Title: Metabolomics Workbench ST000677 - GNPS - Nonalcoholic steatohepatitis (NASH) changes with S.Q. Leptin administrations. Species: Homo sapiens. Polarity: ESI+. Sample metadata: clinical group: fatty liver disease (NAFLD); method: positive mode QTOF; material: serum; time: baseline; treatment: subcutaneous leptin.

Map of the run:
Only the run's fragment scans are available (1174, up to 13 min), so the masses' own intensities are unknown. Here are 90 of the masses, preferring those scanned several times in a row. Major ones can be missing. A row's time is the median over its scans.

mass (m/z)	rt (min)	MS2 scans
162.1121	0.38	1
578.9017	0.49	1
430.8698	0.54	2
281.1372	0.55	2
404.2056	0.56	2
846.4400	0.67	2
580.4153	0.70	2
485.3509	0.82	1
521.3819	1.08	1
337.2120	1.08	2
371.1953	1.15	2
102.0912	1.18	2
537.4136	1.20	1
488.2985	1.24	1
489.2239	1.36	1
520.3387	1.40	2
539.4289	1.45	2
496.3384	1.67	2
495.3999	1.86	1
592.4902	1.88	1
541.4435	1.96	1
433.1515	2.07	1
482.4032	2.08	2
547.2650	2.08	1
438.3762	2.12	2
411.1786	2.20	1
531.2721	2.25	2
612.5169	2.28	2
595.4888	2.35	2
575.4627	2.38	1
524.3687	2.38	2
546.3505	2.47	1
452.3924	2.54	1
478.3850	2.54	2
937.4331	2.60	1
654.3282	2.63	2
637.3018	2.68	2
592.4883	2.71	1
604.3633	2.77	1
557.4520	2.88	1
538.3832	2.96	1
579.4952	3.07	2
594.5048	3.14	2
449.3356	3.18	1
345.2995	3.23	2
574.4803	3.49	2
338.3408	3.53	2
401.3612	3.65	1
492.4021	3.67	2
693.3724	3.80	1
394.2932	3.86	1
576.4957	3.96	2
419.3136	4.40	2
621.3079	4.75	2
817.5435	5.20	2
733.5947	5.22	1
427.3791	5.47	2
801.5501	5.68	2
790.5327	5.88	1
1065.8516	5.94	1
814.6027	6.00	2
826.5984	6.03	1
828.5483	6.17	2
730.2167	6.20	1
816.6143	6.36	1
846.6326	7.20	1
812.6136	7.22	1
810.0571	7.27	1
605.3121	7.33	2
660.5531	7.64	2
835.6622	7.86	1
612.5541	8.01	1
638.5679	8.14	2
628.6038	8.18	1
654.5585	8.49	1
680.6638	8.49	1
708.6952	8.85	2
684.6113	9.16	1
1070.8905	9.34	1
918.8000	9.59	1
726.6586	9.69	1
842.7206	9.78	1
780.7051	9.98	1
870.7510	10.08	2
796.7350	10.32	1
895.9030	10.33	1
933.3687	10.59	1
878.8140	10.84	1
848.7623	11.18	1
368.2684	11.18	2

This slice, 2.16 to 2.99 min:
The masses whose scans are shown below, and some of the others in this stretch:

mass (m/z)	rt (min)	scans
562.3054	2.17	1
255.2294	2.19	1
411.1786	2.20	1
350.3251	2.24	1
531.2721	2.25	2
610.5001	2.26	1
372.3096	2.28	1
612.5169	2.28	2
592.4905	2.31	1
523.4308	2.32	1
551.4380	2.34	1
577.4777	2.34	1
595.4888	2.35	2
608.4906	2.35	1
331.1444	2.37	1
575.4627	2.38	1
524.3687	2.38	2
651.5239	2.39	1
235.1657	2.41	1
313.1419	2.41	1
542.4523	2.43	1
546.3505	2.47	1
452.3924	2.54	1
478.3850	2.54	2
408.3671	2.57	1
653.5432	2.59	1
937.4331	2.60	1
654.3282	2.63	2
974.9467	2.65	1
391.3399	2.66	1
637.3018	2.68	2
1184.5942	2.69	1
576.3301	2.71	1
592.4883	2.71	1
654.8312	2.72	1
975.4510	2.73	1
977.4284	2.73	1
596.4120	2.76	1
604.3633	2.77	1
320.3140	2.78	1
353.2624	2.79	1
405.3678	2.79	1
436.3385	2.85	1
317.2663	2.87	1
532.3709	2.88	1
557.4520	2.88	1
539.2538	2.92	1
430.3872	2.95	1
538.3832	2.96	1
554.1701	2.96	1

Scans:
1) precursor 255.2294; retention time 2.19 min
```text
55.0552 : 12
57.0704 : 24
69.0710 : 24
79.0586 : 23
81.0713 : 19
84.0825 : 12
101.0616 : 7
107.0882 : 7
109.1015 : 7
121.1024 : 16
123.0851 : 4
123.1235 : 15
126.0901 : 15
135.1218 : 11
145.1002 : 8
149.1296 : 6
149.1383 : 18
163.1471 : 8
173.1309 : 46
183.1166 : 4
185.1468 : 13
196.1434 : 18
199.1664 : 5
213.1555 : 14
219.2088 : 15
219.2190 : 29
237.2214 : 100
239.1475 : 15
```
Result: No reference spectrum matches. No confident formula. Precursor loses 2 H2O to 219.2088.

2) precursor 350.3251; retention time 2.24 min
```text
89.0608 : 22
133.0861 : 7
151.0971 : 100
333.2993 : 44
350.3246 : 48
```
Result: Tentatively 2-[2-(2-tridecoxyethoxy)ethoxy]ethanol, CCCCCCCCCCCCCOCCOCCOCCO or a related isomer (C19H40O4, [M+NH4]+). (p = 0.51). Class: Organooxygen compounds.
Peak formulas, by exact mass:
- 151.0971 = C6H15O4+
- 333.2993 = C19H41O4+ (loss of NH3)
- 350.3246 = C19H44NO4+ (precursor)

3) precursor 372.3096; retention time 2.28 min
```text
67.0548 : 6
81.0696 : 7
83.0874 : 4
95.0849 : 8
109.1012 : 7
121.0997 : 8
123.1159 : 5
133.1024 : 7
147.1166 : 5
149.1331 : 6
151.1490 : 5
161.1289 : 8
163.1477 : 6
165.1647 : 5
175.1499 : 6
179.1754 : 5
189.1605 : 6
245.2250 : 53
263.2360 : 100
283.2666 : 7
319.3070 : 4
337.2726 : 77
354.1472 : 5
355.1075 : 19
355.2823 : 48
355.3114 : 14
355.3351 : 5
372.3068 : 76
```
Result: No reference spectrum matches. Formula candidates: C21H42NO4+, score 0.90. If C21H42NO4+: fragments: 337.2726 C21H37O3+, 263.2360 C18H31O+, 245.2250 C18H29+, 163.1477 C12H19+, 151.1490 C11H19+, 149.1331 C11H17+, 147.1166 C11H15+, 123.1159 C9H15+, 109.1012 C8H13+, 95.0849 C7H11+, 81.0696 C6H9+, 67.0548 C5H7+. Precursor loses H2O + NH3 to 337.2726.

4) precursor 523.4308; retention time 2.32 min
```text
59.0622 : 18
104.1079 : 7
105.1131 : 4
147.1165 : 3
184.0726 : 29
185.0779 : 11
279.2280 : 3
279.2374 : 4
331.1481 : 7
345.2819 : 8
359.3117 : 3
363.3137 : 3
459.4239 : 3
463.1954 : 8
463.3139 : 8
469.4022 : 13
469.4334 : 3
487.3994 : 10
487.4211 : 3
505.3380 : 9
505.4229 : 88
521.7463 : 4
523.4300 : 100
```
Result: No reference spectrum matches. No confident formula. Precursor loses H2O to 505.4229, 3 H2O to 469.4022. Fragments with one fitting formula: 105.1131 C3H13N4+.

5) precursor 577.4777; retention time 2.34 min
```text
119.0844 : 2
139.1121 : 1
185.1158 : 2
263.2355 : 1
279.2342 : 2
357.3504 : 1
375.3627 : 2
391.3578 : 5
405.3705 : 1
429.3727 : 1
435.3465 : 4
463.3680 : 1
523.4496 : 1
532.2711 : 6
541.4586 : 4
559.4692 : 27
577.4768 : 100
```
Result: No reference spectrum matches. Formula candidates: C36H65O5+, score 0.78; C34H66NaO5+, score 0.21. Top candidate: [M+H]+ of C36H64O5. If C36H65O5+: peaks explained: 559.4692 C36H63O4+, 541.4586 C36H61O3+, 523.4496 C36H59O2+, 435.3465 C27H47O4+, 429.3727 C29H49O2+, 405.3705 C27H49O2+, 391.3578 C26H47O2+, 375.3627 C26H47O+, 263.2355 C18H31O+. Precursor loses H2O to 559.4692, 2 H2O to 541.4586.

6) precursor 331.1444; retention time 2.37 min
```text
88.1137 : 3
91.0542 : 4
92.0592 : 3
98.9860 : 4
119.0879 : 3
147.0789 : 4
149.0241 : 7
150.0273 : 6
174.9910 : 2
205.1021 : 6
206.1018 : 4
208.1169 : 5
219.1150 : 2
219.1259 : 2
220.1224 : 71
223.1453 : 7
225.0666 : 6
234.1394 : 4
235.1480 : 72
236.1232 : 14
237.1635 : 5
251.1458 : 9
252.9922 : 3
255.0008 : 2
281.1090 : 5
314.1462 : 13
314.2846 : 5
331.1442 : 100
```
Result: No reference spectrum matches. Formula candidates: C19H24O3P+, score 0.33. Fragments with one fitting formula: 91.0542 C7H7+.

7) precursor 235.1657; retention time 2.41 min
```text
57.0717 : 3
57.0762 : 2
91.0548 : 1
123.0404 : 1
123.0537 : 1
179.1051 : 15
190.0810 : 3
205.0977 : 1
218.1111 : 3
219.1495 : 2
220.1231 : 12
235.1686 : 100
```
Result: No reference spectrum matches. No confident formula. Precursor loses C4H8 to 179.1051.

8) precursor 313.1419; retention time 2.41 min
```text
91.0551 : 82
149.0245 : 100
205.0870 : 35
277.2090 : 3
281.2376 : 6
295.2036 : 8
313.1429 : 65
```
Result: Tentative composition C19H21O4+. This scan alone may not settle the call.

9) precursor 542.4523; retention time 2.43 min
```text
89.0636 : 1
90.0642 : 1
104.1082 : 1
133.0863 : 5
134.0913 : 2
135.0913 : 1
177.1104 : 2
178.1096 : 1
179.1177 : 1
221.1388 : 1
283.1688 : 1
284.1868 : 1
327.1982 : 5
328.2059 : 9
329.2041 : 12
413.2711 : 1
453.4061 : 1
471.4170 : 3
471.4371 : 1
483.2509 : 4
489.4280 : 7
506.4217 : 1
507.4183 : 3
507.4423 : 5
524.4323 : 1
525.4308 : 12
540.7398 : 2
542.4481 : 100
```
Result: Tentative composition C28H62NO8+. The selected precursor is its M+2 isotope peak.

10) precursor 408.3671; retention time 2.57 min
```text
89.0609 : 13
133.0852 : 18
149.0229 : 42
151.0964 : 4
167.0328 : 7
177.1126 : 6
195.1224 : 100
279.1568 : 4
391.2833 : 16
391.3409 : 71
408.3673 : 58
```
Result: Tentatively 2-[2-[2-(2-tetradecoxyethoxy)ethoxy]ethoxy]ethanol, CCCCCCCCCCCCCCOCCOCCOCCOCCO or a related isomer (C22H46O5, [M+NH4]+). (p = 0.62). Class: Organooxygen compounds.
Peak formulas, by exact mass:
- 195.1224 = C8H19O5+
- 391.3409 = C22H47O5+ (loss of NH3)
- 408.3673 = C22H50NO5+ (precursor)

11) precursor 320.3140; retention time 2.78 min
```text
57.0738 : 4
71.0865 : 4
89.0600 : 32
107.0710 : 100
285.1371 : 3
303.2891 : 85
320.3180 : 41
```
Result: Tentatively 2-(2-tetradecoxyethoxy)ethanol, CCCCCCCCCCCCCCOCCOCCO or a related isomer (C18H38O3, [M+NH4]+). (p = 0.62).
Peak formulas, by exact mass:
- 107.0710 = C4H11O3+
- 303.2891 = C18H39O3+ (loss of NH3)
- 320.3180 = C18H42NO3+ (precursor)

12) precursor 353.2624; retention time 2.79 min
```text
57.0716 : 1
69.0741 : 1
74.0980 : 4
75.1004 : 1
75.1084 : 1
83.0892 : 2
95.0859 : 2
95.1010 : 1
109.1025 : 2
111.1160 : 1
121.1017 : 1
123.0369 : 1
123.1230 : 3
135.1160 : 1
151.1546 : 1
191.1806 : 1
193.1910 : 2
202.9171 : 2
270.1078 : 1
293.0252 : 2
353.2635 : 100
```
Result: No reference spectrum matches. No confident formula. Fragments with one fitting formula: 135.1160 C10H15+, 121.1017 C9H13+, 111.1160 C8H15+, 95.0859 C7H11+.

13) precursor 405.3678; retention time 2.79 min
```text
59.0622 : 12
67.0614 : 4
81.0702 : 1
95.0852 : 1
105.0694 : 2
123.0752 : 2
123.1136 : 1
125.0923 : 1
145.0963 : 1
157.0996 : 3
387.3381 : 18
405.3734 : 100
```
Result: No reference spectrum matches. No confident formula. Fragments with one fitting formula: 145.0963 C6H13N2O2+, 105.0694 C8H9+, 95.0852 C7H11+, 81.0702 C6H9+.

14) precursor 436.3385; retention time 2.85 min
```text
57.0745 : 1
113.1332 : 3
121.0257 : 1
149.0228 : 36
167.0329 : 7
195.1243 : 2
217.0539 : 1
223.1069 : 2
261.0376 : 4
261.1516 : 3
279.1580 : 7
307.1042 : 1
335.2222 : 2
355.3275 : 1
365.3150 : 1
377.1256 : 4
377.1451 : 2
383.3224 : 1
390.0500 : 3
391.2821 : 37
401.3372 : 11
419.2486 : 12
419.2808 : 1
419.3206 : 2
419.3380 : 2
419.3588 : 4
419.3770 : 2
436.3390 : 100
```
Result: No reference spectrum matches. No confident formula. Precursor loses C2H7N to 391.2821. Fragments with one fitting formula: 113.1332 C8H17+.

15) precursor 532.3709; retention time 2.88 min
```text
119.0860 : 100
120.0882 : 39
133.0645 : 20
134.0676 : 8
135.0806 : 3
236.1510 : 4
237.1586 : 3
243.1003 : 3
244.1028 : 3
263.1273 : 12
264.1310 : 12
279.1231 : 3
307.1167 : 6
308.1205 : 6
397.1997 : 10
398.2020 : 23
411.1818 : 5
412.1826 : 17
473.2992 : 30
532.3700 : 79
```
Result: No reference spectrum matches. No confident formula. Precursor loses C3H9N to 473.2992. Fragments with one fitting formula: 119.0860 C9H11+.

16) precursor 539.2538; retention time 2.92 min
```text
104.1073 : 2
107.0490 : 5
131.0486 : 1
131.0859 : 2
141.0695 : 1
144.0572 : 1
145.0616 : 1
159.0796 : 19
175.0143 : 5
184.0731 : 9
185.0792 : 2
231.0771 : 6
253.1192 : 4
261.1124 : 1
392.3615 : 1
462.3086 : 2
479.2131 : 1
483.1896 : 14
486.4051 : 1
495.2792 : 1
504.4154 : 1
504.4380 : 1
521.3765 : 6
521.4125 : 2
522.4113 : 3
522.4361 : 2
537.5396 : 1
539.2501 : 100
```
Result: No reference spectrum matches. No confident formula. Fragments with one fitting formula: 141.0695 C11H9+, 131.0859 C10H11+, 104.1073 C5H14NO+.

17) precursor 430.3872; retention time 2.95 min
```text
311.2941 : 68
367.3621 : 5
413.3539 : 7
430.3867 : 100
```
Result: Tentative composition C25H52NO4+. (p = 0.64).
Peak formulas, by exact mass:
- 311.2941 = C20H39O2+
- 430.3867 = C25H52NO4+ (precursor)

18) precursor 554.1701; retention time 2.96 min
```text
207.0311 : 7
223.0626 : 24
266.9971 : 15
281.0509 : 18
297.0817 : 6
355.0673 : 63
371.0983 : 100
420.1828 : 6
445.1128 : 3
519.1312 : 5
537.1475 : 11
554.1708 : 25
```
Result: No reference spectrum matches. No confident formula. Precursor loses NH3 to 537.1475.

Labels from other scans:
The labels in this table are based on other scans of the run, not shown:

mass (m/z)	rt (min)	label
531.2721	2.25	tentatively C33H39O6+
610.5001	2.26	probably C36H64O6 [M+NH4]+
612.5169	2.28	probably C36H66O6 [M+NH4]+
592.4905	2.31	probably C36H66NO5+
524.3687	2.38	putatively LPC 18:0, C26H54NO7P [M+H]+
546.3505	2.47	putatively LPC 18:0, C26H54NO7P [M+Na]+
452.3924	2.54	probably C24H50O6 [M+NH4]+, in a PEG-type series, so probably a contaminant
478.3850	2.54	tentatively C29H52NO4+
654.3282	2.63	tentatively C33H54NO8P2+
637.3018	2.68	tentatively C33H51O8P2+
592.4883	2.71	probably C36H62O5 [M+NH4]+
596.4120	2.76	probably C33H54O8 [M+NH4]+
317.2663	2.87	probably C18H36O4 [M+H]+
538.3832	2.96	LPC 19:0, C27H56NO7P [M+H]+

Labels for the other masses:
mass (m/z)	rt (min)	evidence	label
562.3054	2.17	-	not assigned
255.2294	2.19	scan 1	not assigned
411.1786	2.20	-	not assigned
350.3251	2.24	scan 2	tentatively 2-[2-(2-tridecoxyethoxy)ethoxy]ethanol or an isomer, C19H40O4 [M+NH4]+, usually a lab contaminant
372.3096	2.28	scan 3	not assigned
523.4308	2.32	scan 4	not assigned
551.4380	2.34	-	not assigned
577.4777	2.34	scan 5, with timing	probably [M+H-H2O]+ of the molecule that gives 612.5169 (C36H66O6)
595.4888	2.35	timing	probably [M+H]+ of the molecule that gives 612.5169 (C36H66O6)
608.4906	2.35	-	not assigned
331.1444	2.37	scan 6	not assigned
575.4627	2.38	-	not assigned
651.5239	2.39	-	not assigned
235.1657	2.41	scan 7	not assigned
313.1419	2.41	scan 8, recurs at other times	tentatively C19H21O4+ (perhaps background, or a peak's tail)
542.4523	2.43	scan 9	perhaps an isotope peak of C28H62NO8+
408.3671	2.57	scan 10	tentatively 2-[2-[2-(2-tetradecoxyethoxy)ethoxy]ethoxy]ethanol or an isomer, C22H46O5 [M+NH4]+, usually a lab contaminant
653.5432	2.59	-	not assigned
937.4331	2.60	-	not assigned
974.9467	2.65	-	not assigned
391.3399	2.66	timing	probably [M+H]+ of the molecule that gives 408.3671 (C22H46O5), usually a lab contaminant
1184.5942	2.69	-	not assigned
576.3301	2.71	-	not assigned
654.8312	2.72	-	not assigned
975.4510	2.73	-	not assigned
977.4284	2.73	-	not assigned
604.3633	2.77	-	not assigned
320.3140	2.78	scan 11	tentatively 2-(2-tetradecoxyethoxy)ethanol or an isomer, C18H38O3 [M+NH4]+, usually a lab contaminant
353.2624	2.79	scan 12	not assigned
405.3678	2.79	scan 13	not assigned
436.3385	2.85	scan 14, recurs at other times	not assigned (perhaps background, or a peak's tail)
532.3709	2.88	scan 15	not assigned
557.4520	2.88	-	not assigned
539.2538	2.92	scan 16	not assigned
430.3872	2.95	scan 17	tentatively C25H52NO4+
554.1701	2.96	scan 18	not assigned

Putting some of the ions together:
- At 2.28 min, 3 masses probably come from one molecule, C36H66O6: 612.5169 [M+NH4]+, 595.4888 [M+H]+ and 577.4777 [M+H-H2O]+.
- At 2.57 min, 2 masses probably come from one molecule, tentatively 2-[2-[2-(2-tetradecoxyethoxy)ethoxy]ethoxy]ethanol or an isomer (C22H46O5), usually a lab contaminant: 408.3671 [M+NH4]+ and 391.3399 [M+H]+.